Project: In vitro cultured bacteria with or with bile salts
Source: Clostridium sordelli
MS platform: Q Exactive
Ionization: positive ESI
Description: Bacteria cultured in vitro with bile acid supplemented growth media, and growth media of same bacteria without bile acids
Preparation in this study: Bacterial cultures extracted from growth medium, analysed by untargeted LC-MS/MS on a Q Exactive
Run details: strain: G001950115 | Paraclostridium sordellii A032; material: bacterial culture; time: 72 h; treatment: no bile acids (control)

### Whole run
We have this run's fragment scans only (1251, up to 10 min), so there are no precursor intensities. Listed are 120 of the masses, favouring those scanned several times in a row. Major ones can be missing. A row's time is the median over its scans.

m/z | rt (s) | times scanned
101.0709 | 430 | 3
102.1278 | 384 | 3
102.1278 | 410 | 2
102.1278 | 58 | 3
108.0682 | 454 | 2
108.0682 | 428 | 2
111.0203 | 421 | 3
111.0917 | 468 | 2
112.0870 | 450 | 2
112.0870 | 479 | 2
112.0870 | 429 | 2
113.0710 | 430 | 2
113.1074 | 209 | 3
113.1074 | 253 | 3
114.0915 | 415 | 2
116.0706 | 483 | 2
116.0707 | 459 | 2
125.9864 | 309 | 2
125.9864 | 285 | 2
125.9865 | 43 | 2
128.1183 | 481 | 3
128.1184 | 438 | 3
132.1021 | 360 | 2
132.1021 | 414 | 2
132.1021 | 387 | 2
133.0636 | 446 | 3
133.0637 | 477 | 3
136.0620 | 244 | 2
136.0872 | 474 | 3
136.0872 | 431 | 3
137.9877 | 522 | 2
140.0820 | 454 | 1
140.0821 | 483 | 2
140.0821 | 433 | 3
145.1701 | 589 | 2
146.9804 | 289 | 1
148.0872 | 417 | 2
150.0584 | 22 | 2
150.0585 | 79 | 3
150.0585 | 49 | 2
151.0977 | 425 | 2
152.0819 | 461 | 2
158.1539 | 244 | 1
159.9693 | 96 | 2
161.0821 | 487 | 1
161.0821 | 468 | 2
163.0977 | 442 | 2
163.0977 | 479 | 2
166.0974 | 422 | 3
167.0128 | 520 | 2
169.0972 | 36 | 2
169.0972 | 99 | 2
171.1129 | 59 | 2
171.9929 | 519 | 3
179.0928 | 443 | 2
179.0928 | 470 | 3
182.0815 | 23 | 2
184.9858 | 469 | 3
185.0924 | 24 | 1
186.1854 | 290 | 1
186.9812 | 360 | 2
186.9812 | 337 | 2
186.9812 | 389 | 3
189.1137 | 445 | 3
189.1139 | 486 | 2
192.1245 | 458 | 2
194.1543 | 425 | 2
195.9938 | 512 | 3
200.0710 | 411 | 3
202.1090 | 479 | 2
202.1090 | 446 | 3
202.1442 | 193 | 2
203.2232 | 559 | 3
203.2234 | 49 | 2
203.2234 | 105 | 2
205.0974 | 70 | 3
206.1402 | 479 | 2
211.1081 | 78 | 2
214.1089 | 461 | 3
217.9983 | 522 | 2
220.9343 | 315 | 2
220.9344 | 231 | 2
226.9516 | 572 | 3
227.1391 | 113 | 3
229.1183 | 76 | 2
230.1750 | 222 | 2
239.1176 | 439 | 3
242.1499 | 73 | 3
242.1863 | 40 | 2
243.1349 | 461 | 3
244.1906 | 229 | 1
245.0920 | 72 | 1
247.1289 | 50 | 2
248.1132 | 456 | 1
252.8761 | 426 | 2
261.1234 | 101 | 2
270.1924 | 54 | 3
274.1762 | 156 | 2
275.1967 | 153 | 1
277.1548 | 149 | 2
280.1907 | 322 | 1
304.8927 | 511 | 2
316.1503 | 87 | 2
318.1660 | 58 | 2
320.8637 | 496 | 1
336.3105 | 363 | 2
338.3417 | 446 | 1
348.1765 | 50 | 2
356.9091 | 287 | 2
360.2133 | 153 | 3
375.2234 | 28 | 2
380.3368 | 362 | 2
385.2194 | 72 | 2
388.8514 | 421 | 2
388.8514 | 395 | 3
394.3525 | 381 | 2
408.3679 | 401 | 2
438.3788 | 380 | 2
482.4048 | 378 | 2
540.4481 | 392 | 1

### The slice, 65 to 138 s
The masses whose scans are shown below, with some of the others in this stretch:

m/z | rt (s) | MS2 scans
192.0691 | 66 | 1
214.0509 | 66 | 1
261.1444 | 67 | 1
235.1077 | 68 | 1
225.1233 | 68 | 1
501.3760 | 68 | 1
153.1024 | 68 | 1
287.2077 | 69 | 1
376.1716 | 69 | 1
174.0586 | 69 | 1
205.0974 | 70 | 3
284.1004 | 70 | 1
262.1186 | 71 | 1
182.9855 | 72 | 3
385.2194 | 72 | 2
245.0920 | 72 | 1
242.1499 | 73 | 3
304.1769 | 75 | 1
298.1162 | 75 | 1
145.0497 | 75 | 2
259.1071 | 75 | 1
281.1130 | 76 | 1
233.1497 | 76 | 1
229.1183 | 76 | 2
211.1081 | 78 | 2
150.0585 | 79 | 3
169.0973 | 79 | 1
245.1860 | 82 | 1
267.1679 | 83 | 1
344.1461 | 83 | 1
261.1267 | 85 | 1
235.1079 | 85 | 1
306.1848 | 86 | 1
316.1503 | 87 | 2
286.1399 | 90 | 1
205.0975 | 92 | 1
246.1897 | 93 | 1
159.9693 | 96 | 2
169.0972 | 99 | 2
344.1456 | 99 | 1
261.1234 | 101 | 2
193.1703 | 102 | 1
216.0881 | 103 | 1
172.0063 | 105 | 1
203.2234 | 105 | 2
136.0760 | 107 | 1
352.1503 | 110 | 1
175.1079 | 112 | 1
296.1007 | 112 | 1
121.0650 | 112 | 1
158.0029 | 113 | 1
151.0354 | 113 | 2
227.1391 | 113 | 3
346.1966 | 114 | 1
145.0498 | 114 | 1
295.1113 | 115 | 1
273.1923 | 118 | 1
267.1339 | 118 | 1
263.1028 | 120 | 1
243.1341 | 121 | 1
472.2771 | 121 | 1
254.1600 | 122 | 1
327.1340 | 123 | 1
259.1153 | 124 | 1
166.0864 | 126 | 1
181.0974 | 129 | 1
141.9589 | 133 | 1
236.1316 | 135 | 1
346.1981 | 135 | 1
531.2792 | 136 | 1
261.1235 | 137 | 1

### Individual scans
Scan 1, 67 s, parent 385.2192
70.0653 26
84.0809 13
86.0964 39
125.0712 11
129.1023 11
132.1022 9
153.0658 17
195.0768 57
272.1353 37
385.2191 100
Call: Tentative composition C16H29N6O5+. (p = 0.85).
Fragment ions: 70.0653 C4H8N+; 84.0809 C5H10N+; 86.0964 C5H12N+; 125.0712 C6H9N2O+; 129.1023 C6H13N2O+; 132.1022 C6H14NO2+; 153.0658 C7H9N2O2+; 195.0768 C9H11N2O3+ (C7H18N4O2 lost); 272.1353 C10H18N5O4+ (C6H11NO lost); 385.2191 precursor

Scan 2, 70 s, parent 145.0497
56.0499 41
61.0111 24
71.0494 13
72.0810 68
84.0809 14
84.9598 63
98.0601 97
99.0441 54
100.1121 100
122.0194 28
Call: Losses from the precursor: CH2O2 to 99.0441, C2H2O3 to 71.0494. Small ions: 99.0441 C5H7O2+, 71.0494 C4H7O+. No formula scored well. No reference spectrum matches.

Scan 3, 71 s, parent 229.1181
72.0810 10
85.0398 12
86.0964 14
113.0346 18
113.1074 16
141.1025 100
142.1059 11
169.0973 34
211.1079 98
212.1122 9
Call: Likely formula C10H16N2O4 ([M+H]+, ion C10H17N2O4+). (p = 0.97).
Fragment ions: 72.0810 C4H10N+ (C6H7NO4 lost); 85.0398 C3H5N2O+ (C7H12O3 lost); 86.0964 C5H12N+ (C5H5NO4 lost); 113.0346 C4H5N2O2+ (C6H12O2 lost); 113.1074 C6H13N2+ (C4H4O4 lost); 141.1025 C7H13N2O+ (C3H4O3 lost); 169.0973 C8H13N2O2+ (C2H4O2 lost); 211.1079 C10H15N2O3+ (H2O lost)
Structure candidates for C10H16N2O4 [M+H]+, most likely first: CC(C)CC1NC(=O)C(CC(=O)O)NC1=O (17%); 2-(5-butan-2-yl-3,6-dioxopiperazin-2-yl)acetic acid, CCC(C)C1NC(=O)C(CC(=O)O)NC1=O (in silico) (4%); none of these (79%)

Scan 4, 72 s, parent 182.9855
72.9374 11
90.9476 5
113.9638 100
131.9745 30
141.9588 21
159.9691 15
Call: Likely inorganic or metal-containing ion. (p = 0.80)

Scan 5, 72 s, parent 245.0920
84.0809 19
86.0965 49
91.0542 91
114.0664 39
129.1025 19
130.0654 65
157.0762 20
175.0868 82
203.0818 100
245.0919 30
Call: Composition C13H13N2O3+; not identified further. (p = 0.98).
Fragment ions: 91.0542 C7H7+ (C6H6N2O3 lost); 130.0654 C9H8N+ (C4H5NO3 lost); 157.0762 C10H9N2+ (C3H4O3 lost); 175.0868 C10H11N2O+ (C3H2O2 lost); 203.0818 C11H11N2O2+ (C2H2O lost); 245.0919 precursor

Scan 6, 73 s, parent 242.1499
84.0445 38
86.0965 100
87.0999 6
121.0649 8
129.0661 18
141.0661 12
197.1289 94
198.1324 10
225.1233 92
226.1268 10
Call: [M+H]+ of C11H19N3O3; a weak lead is CC(C)CC1NC(=O)C(CCC(N)=O)NC1=O or something close to it. (p = 0.63). Class: Carboxylic acids and derivatives.
Fragment ions: 84.0445 C4H6NO+ (C7H14N2O2 lost); 86.0965 C5H12N+ (C6H8N2O3 lost); 121.0649 C8H9O+ (C3H11N3O2 lost); 129.0661 C5H9N2O2+ (C6H11NO lost); 141.0661 C6H9N2O2+ (C5H11NO lost); 197.1289 C10H17N2O2+ (CH3NO lost); 225.1233 C11H17N2O3+ (NH3 lost)

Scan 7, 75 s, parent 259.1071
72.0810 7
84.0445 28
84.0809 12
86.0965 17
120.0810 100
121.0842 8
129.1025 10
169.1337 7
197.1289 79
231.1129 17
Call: Composition C14H15N2O3+; not identified further. (p = 0.99). Class: Carboxylic acids and derivatives.
Fragment ions: 72.0810 C4H10N+ (C10H5NO3 lost); 84.0445 C4H6NO+ (C10H9NO2 lost); 84.0809 C5H10N+ (C9H5NO3 lost); 120.0810 C8H10N+ (C6H5NO3 lost); 231.1129 C13H15N2O2+ (CO lost)
Structure candidates for C14H16N2O4 [M+H-H2O]+, most likely first: 3-(5-benzyl-3,6-dioxopiperazin-2-yl)propanoic acid, O=C(O)CCC1NC(=O)C(Cc2ccccc2)NC1=O (41%); none of these (59%)

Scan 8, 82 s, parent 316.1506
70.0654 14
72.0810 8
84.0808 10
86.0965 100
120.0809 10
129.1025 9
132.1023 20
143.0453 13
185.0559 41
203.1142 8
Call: Likely formula C13H21N3O6 ([M+H]+, ion C13H22N3O6+). (p = 0.95). Class: Carboxylic acids and derivatives.
Fragment ions: 70.0654 C4H8N+; 72.0810 C4H10N+; 84.0808 C5H10N+; 86.0965 C5H12N+; 120.0809 C8H10N+ (C5H12N2O6 lost); 129.1025 C6H13N2O+ (C7H9NO5 lost); 132.1023 C6H14NO2+ (C7H8N2O4 lost); 143.0453 C5H7N2O3+ (C8H15NO3 lost); 185.0559 C7H9N2O4+ (C6H13NO2 lost)

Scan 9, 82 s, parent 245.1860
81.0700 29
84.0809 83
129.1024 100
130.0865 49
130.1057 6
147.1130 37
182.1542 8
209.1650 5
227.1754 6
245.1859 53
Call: [M+H]+ of C12H24N2O3; best candidate, uncertain: 6-amino-2-(hexanoylamino)hexanoic acid, CCCCCC(=O)NC(CCCCN)C(=O)O. (p = 0.62).
Fragment ions: 81.0700 C6H9+ (C6H16N2O3 lost); 84.0809 C5H10N+ (C7H15NO3 lost); 129.1024 C6H13N2O+ (C6H12O2 lost); 130.0865 C6H12NO2+ (C6H13NO lost); 147.1130 C6H15N2O2+ (C6H10O lost); 182.1542 C11H20NO+ (CH5NO2 lost); 209.1650 C12H21N2O+ (2 H2O lost); 227.1754 C12H23N2O2+ (H2O lost); 245.1859 precursor
Structure candidates for C12H24N2O3 [M+H]+, most likely first: 6-amino-2-(hexanoylamino)hexanoic acid, CCCCCC(=O)NC(CCCCN)C(=O)O (62%); 2-amino-6-(hexanoylamino)hexanoic acid, CCCCCC(=O)NCCCCC(N)C(=O)O (5%); none of these (33%)

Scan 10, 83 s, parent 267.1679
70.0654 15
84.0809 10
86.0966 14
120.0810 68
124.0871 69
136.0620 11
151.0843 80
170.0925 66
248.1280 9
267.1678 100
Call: Appears at about the same time as scan 9, and the two masses fit one molecule, C12H24N2O3, as [M+H]+ there and [M+Na]+ here. [M+Na]+ of C12H24N2O3; best candidate, uncertain: 6-amino-2-(hexanoylamino)hexanoic acid, CCCCCC(=O)NC(CCCCN)C(=O)O. (p = 0.58). Class: Carboxylic acids and derivatives. This ion alone may not settle the call.
Fragment ions: 70.0654 C4H8N+ (C8H16NNaO3 lost); 84.0809 C5H10N+ (C7H14NNaO3 lost); 86.0966 C5H12N+ (C7H12NNaO3 lost); 120.0810 C8H10N+; 151.0843 C6H12N2NaO+ (C6H12O2 lost); 267.1678 precursor

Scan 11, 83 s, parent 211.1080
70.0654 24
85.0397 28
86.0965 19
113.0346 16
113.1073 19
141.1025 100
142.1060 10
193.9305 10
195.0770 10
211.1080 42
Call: This mass peaks at the same time as that of scan 3, and together they fit one molecule, C10H16N2O4, as [M+H]+ there and [M+H-H2O]+ here. That would make the ion C10H15N2O3+.
Fragment ions: 70.0654 C4H8N+ (C6H7NO3 lost); 85.0397 C3H5N2O+ (C7H10O2 lost); 86.0965 C5H12N+ (C5H3NO3 lost); 113.0346 C4H5N2O2+ (C6H10O lost); 113.1073 C6H13N2+ (C4H2O3 lost); 141.1025 C7H13N2O+ (C3H2O2 lost); 195.0770 C9H11N2O3+ (CH4 lost); 211.1080 precursor

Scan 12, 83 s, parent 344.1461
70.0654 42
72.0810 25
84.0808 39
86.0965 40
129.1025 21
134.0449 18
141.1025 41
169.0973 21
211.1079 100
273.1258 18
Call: Likely formula C14H21N3O7 ([M+H]+, ion C14H22N3O7+). (p = 0.79).
Fragment ions: 70.0654 C4H8N+; 72.0810 C4H10N+; 84.0808 C5H10N+; 86.0965 C5H12N+; 129.1025 C6H13N2O+; 134.0449 C4H8NO4+; 141.1025 C7H13N2O+; 169.0973 C8H13N2O2+ (C6H9NO5 lost); 211.1079 C10H15N2O3+ (C4H7NO4 lost)

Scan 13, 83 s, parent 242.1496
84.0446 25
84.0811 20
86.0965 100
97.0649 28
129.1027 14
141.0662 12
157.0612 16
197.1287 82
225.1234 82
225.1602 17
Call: Likely formula C11H19N3O3 ([M+H]+, ion C11H20N3O3+). (p = 0.83). Class: Carboxylic acids and derivatives.
Fragment ions: 84.0446 C4H6NO+ (C7H14N2O2 lost); 84.0811 C5H10N+ (C6H10N2O3 lost); 86.0965 C5H12N+ (C6H8N2O3 lost); 97.0649 C6H9O+ (C5H11N3O2 lost); 129.1027 C6H13N2O+ (C5H7NO2 lost); 141.0662 C6H9N2O2+ (C5H11NO lost); 157.0612 C6H9N2O3+ (C5H11N lost); 197.1287 C10H17N2O2+ (CH3NO lost); 225.1234 C11H17N2O3+ (NH3 lost)
Structure candidates for C11H19N3O3 [M+H]+, most likely first: CC(C)CC1NC(=O)C(CCC(N)=O)NC1=O (50%); 3-(5-butan-2-yl-3,6-dioxopiperazin-2-yl)propanamide, CCC(C)C1NC(=O)C(CCC(N)=O)NC1=O (in silico) (3%); none of these (47%)

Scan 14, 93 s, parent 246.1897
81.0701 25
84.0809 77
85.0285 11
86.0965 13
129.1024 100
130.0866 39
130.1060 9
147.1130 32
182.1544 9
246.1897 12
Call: [M+H]+ of C12H24N2O3; a weak lead is Leucylleucine, CC(C)CC(N)C(=O)NC(CC(C)C)C(=O)O or something close to it. (p = 0.64) Class: Carboxylic acids and derivatives. The selected precursor is its M+1 isotope peak.

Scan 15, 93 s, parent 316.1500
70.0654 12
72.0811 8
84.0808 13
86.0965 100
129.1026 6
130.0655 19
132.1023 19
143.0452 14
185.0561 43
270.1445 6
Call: Likely formula C13H21N3O6 ([M+H]+, ion C13H22N3O6+). (p = 0.96). Class: Carboxylic acids and derivatives.
Fragment ions: 70.0654 C4H8N+; 72.0811 C4H10N+; 84.0808 C5H10N+; 86.0965 C5H12N+; 129.1026 C6H13N2O+ (C7H9NO5 lost); 130.0655 C9H8N+; 132.1023 C6H14NO2+ (C7H8N2O4 lost); 143.0452 C5H7N2O3+ (C8H15NO3 lost); 185.0561 C7H9N2O4+ (C6H13NO2 lost); 270.1445 C12H20N3O4+ (CH2O2 lost)

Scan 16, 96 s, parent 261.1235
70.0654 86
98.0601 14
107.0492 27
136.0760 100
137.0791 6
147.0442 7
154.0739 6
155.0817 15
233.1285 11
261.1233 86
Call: Putatively cyclo(tyrosyl-prolyl) (C14H16N2O3, [M+H]+): O=C1C(Cc2ccc(O)cc2)N=C(O)C2CCCN12. Belongs to Carboxylic acids and derivatives.
Fragment ions: 70.0654 C4H8N+ pyrrolinium (proline/pyrrolidine immonium); 98.0601 C5H8NO+ (C9H9NO2 lost); 107.0492 C7H7O+ hydroxybenzyl; 136.0760 C8H10NO+ tyrosine immonium; 147.0442 C9H7O2+ (C5H10N2O lost); 155.0817 C7H11N2O2+ (C7H6O lost); 233.1285 C13H17N2O2+ (CO lost); 261.1233 precursor

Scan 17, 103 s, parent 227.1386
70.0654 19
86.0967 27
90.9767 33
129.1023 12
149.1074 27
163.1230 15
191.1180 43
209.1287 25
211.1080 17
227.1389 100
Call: Composition C11H19N2O3+; not identified further. (p = 0.94).
Fragment ions: 70.0654 C4H8N+ (C7H11NO3 lost); 86.0967 C5H12N+ (C6H7NO3 lost); 129.1023 C6H13N2O+ (C5H6O2 lost); 149.1074 C9H13N2+ (C2H6O3 lost); 163.1230 C10H15N2+ (CH2O2 + H2O lost); 191.1180 C11H15N2O+ (2 H2O lost); 209.1287 C11H17N2O2+ (H2O lost); 211.1080 C10H15N2O3+ (CH4 lost); 227.1389 precursor

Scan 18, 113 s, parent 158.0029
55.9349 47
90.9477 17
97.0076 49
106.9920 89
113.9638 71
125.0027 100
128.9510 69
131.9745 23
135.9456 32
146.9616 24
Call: Likely inorganic or metal-containing ion. This scan alone may not settle the call. (p = 0.78)

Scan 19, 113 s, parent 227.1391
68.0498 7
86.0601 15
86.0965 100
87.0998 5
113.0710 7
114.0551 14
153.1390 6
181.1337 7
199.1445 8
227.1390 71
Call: Likely formula C11H18N2O3 ([M+H]+, ion C11H19N2O3+). (p = 0.95). Class: Carboxylic acids and derivatives.
Fragment ions: 68.0498 C4H6N+ (C7H13NO3 lost); 86.0601 C4H8NO+ (C7H11NO2 lost); 86.0965 C5H12N+ (C6H7NO3 lost); 113.0710 C5H9N2O+ (C6H10O2 lost); 114.0551 C5H8NO2+ (C6H11NO lost); 153.1390 C9H17N2+ (C2H2O3 lost); 181.1337 C10H17N2O+ (CH2O2 lost); 199.1445 C10H19N2O2+ (CO lost); 227.1390 precursor
Structure candidates for C11H18N2O3 [M+H]+, most likely first: CCC(C)C1NC(=O)C2C(O)CCN2C1=O (6%); CCC(C)C1NC(=O)C2CC(O)CN2C1=O (5%); cyclo(L-Leu-L-4-Hyp), CC(C)CC1NC(=O)C2CC(O)CN2C1=O (5%); CC(C)CC1NC(=O)C2C(O)CCN2C1=O (4%); CCC(C)C1NC(=O)C2CCC(O)N2C1=O (3%); none of these (77%)

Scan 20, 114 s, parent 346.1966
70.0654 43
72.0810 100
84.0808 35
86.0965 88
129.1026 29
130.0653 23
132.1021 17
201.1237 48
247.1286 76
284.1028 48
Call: Tentative composition C15H28N3O6+. (p = 0.53).
Fragment ions: 70.0654 C4H8N+; 72.0810 C4H10N+; 84.0808 C5H10N+; 86.0965 C5H12N+; 129.1026 C6H13N2O+; 130.0653 C9H8N+; 132.1021 C6H14NO2+; 201.1237 C9H17N2O3+ (C6H11NO3 lost); 247.1286 C10H19N2O5+ (C5H9NO lost)
Structure candidates for C15H27N3O6 [M+H]+, most likely first: Val-Asp-Ile, CCC(C)C(NC(=O)C(CC(=O)O)NC(=O)C(N)C(C)C)C(=O)O (15%); Val-Asp-Leu, CC(C)CC(NC(=O)C(CC(=O)O)NC(=O)C(N)C(C)C)C(=O)O (9%); Leu-Asp-Val, CC(C)CC(N)C(=O)NC(CC(=O)O)C(=O)NC(C(=O)O)C(C)C (6%); Val-Ile-Asp, CCC(C)C(NC(=O)C(N)C(C)C)C(=O)NC(CC(=O)O)C(=O)O (4%); none of these (66%)

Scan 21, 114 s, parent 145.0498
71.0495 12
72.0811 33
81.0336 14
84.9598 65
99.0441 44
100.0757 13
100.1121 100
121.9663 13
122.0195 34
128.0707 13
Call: Composition C6H9O4+; not identified further. Some main peaks are unassigned, so the spectrum may be mixed.

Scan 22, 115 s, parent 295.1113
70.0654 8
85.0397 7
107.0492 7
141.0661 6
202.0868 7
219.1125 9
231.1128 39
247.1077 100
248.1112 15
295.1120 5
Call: Losses from the precursor: CH4S to 247.1077. Formula candidates: C14H19N2O3S+, score 0.76. The first would be C14H18N2O3S as [M+H]+. If C14H19N2O3S+: fragments: 247.1077 C13H15N2O3+, 231.1128 C13H15N2O2+, 219.1125 C12H15N2O2+, 202.0868 C12H12NO2+, 141.0661 C6H9N2O2+, 107.0492 C7H7O+, 85.0397 C3H5N2O+, 70.0654 C4H8N+. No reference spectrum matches.

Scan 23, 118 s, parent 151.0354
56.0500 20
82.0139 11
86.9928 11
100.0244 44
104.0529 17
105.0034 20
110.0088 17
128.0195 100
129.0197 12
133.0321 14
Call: Likely magnesium adduct ion: MgC5H7N2O2+. This scan alone may not settle the call. (p = 0.77)

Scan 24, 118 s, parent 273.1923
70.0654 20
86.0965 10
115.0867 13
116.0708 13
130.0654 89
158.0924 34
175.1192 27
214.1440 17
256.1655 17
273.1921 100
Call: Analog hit: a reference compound | CCCCCCCC(=O)NC(CCCNC(=N)N)C(=O)O | [M+H]+ | delta -28.0313 | -C2H4. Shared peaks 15, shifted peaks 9. So [M+H]+ of C12H24N4O3. Most simply C2H4 fewer (chain two carbons shorter), position undetermined. The scaffold is a hypothesis.
Fragment ions: 70.0654 C4H8N+; 86.0965 C5H12N+ (C7H13N3O3 lost); 115.0867 C5H11N2O+ (C7H14N2O2 lost); 116.0708 C5H10NO2+ (C7H15N3O lost); 130.0654 C9H8N+; 158.0924 C6H12N3O2+ (C6H13NO lost); 175.1192 C6H15N4O2+ (C6H10O lost); 214.1440 C11H20NO3+ (CH5N3 lost); 256.1655 C12H22N3O3+ (NH3 lost); 273.1921 precursor

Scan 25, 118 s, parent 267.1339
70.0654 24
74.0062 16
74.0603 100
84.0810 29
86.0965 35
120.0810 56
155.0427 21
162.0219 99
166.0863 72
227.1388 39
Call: [M+H]+ of C13H18N2O4; a weak lead is H-Thr-Phe-OH, CC(O)C(N)C(=O)NC(Cc1ccccc1)C(=O)O or something close to it. (p = 0.51). Class: Carboxylic acids and derivatives.
Fragment ions: 70.0654 C4H8N+ (C9H11NO4 lost); 74.0603 C3H8NO+ (C10H11NO3 lost); 84.0810 C5H10N+ (C8H9NO4 lost); 86.0965 C5H12N+ (C8H7NO4 lost); 120.0810 C8H10N+ (C5H9NO4 lost); 166.0863 C9H12NO2+ (C4H7NO2 lost)

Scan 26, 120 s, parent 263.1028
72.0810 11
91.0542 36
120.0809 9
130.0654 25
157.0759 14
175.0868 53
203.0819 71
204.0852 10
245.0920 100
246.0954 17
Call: [M+H]+ of C13H14N2O4; a weak lead is O=C(O)CC1NC(=O)C(Cc2ccccc2)NC1=O or something close to it. (p = 0.64). Class: Carboxylic acids and derivatives.
Fragment ions: 72.0810 C4H10N+ (C9H5NO4 lost); 91.0542 C7H7+ (C6H8N2O4 lost); 120.0809 C8H10N+ (C5H5NO4 lost); 130.0654 C9H8N+ (C4H7NO4 lost); 157.0759 C10H9N2+ (C3H6O4 lost); 175.0868 C10H11N2O+ (C3H4O3 lost); 203.0819 C11H11N2O2+ (C2H4O2 lost); 245.0920 C13H13N2O3+ (H2O lost)

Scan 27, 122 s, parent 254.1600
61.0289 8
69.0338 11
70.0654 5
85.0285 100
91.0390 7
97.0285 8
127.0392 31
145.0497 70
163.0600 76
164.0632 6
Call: Likely formula C10H20O6 ([M+NH4]+, ion C10H24NO6+). Some main peaks are unassigned, so the spectrum may be mixed.

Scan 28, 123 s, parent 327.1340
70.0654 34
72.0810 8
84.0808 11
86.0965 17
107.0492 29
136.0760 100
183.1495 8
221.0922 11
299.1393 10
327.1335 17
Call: Likely O=C1NC(Cc2ccc(O)cc2)C(=O)NC1Cc1ccc(O)cc1 or a close isomer (C18H18N2O4, [M+H]+). (p = 0.75). Class: Carboxylic acids and derivatives.
Fragment ions: 70.0654 C4H8N+; 72.0810 C4H10N+; 84.0808 C5H10N+; 86.0965 C5H12N+; 107.0492 C7H7O+; 136.0760 C8H10NO+ (C10H9NO3 lost); 221.0922 C11H13N2O3+ (C7H6O lost); 299.1393 C17H19N2O3+ (CO lost); 327.1335 precursor

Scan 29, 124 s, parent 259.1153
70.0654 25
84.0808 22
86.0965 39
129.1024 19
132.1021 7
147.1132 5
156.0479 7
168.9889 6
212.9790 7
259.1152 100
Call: Comes out with scan 27, and the two masses fit one molecule, C10H20O6, as [M+NH4]+ there and [M+Na]+ here. From this scan alone: Small ions: 147.1132 C6H15N2O2+, 129.1024 C6H13N2O+, 86.0965 C5H12N+, 84.0808 C5H10N+, 70.0654 C4H8N+. Formula candidates: C8H15N6O4+, score 0.11. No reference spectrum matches.

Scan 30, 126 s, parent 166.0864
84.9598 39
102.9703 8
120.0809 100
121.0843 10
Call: [M+H]+ of C9H11NO2; best candidate, uncertain: Phenylalanine, NC(Cc1ccccc1)C(=O)O. (p = 0.50).
Fragment ions: 120.0809 C8H10N+ (CH2O2 lost)
Structure candidates for C9H11NO2 [M+H]+, most likely first: Phenylalanine, NC(Cc1ccccc1)C(=O)O (50%); none of these (50%)

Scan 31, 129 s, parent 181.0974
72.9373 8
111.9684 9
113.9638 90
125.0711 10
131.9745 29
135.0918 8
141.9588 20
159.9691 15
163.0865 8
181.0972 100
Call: Composition C9H13N2O2+; not identified further. Possibly formed in the source. Some main peaks are unassigned, so the spectrum may be mixed.

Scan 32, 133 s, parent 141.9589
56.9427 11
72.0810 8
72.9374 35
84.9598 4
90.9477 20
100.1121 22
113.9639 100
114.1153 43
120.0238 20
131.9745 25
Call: Likely inorganic or metal-containing ion. (p = 0.80)

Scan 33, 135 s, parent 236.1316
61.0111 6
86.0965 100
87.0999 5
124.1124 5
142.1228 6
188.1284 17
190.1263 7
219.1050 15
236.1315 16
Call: Likely formula C10H21NO3S ([M+H]+, ion C10H22NO3S+). (p = 0.98). Class: Carboxylic acids and derivatives.
Fragment ions: 61.0111 C2H5S+ (C8H17NO3 lost); 86.0965 C5H12N+ (C5H10O3S lost); 124.1124 C8H14N+; 142.1228 C8H16NO+ (C2H6O2S lost); 188.1284 C9H18NO3+ (CH4S lost); 190.1263 C9H20NOS+ (CH2O2 lost); 219.1050 C10H19O3S+ (NH3 lost); 236.1315 precursor

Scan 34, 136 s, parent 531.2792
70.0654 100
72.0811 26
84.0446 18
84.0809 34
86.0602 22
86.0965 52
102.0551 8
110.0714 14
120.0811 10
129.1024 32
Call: Small ions: 129.1024 C6H13N2O+, 120.0811 C8H10N+, 110.0714 C5H8N3+, 102.0551 C4H8NO2+, 86.0965 C5H12N+, 86.0602 C4H8NO+, 84.0809 C5H10N+, 84.0446 C4H6NO+, 72.0811 C4H10N+, 70.0654 C4H8N+. No formula scored well. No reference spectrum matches.

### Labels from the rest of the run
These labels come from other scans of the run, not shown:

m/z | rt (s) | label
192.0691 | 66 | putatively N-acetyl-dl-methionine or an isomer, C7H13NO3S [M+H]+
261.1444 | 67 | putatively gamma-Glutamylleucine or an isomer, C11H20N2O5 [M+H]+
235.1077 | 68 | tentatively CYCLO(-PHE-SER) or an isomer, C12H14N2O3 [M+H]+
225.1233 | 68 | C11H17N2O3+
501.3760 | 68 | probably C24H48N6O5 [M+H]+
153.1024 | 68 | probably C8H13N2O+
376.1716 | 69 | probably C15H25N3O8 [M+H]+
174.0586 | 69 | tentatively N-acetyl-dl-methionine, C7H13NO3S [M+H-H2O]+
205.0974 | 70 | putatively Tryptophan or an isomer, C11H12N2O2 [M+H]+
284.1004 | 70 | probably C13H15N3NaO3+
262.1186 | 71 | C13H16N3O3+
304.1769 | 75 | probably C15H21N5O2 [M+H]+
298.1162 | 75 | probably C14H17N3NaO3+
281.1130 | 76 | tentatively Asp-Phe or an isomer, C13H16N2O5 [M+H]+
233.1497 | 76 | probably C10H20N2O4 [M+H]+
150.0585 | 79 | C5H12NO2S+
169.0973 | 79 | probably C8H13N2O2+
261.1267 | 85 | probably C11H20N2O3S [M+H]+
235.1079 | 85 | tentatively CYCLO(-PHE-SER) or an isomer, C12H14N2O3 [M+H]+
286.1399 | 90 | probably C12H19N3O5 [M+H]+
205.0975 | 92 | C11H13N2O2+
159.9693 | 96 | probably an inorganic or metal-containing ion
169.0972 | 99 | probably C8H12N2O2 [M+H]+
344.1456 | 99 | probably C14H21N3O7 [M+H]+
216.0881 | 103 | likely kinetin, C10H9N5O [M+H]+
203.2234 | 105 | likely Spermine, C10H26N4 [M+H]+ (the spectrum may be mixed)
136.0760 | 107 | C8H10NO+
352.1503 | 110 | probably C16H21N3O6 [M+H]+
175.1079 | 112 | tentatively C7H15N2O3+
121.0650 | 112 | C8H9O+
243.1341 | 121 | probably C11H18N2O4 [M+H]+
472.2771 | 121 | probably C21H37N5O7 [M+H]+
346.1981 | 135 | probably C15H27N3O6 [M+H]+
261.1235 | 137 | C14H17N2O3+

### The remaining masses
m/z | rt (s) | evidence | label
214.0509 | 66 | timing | probably [M+Na]+ of the molecule that gives 192.0691 (putatively N-acetyl-dl-methionine or an isomer)
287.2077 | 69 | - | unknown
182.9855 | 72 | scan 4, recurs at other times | probably an inorganic or metal-containing ion (perhaps background, or a peak's tail)
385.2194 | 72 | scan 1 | tentatively C16H29N6O5+
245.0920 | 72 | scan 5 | C13H13N2O3+
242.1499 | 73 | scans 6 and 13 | tentatively CC(C)CC1NC(=O)C(CCC(N)=O)NC1=O or an isomer, C11H19N3O3 [M+H]+
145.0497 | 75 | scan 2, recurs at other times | unknown (perhaps background, or a peak's tail)
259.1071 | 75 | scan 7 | C14H15N2O3+
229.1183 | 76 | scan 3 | probably C10H16N2O4 [M+H]+
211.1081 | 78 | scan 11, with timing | probably [M+H-H2O]+ of the molecule that gives 229.1183 (C10H16N2O4)
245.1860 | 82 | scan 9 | tentatively 6-amino-2-(hexanoylamino)hexanoic acid, C12H24N2O3 [M+H]+
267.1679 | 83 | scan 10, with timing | probably [M+Na]+ of the molecule that gives 245.1860 (tentatively 6-amino-2-(hexanoylamino)hexanoic acid)
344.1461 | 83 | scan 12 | probably C14H21N3O7 [M+H]+
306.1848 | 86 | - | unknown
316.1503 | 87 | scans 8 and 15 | probably C13H21N3O6 [M+H]+
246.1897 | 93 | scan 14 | perhaps an isotope peak of C12H25N2O3+
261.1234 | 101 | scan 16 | putatively cyclo(tyrosyl-prolyl), C14H16N2O3 [M+H]+
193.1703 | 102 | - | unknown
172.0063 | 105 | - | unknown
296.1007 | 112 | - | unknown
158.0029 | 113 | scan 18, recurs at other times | probably an inorganic or metal-containing ion (perhaps background, or a peak's tail)
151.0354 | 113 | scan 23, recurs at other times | probably a magnesium adduct ion (perhaps background, or a peak's tail)
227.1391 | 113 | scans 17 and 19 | probably C11H18N2O3 [M+H]+
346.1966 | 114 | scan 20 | tentatively C15H28N3O6+
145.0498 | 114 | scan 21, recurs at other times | probably C6H9O4+ (the spectrum may be mixed) (perhaps background, or a peak's tail)
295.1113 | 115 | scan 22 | unknown
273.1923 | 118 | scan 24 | probably C12H24N4O3 [M+H]+
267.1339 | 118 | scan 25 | tentatively H-Thr-Phe-OH or an isomer, C13H18N2O4 [M+H]+
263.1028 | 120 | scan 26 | tentatively O=C(O)CC1NC(=O)C(Cc2ccccc2)NC1=O or an isomer, C13H14N2O4 [M+H]+
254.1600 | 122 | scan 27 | probably C10H20O6 [M+NH4]+ (the spectrum may be mixed)
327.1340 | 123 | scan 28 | likely O=C1NC(Cc2ccc(O)cc2)C(=O)NC1Cc1ccc(O)cc1 or an isomer, C18H18N2O4 [M+H]+
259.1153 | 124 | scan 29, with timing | probably [M+Na]+ of the molecule that gives 254.1600 (C10H20O6)
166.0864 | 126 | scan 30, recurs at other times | tentatively Phenylalanine, C9H11NO2 [M+H]+ (perhaps background, or a peak's tail)
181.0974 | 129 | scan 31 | probably C9H13N2O2+ (the spectrum may be mixed)
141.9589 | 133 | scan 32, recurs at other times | probably an inorganic or metal-containing ion (perhaps background, or a peak's tail)
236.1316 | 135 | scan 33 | probably C10H21NO3S [M+H]+
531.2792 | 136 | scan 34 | unknown

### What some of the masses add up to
- At 66 s, 2 masses probably come from one molecule, putatively N-acetyl-dl-methionine or an isomer (C7H13NO3S): 192.0691 [M+H]+ and 214.0509 [M+Na]+.
- At 76 s, 2 masses probably come from one molecule, C10H16N2O4: 229.1183 [M+H]+ and 211.1081 [M+H-H2O]+.
- At 82 s, 2 masses probably come from one molecule, tentatively 6-amino-2-(hexanoylamino)hexanoic acid (C12H24N2O3): 245.1860 [M+H]+ and 267.1679 [M+Na]+.
- At 122 s, 2 masses probably come from one molecule, C10H20O6: 254.1600 [M+NH4]+ and 259.1153 [M+Na]+.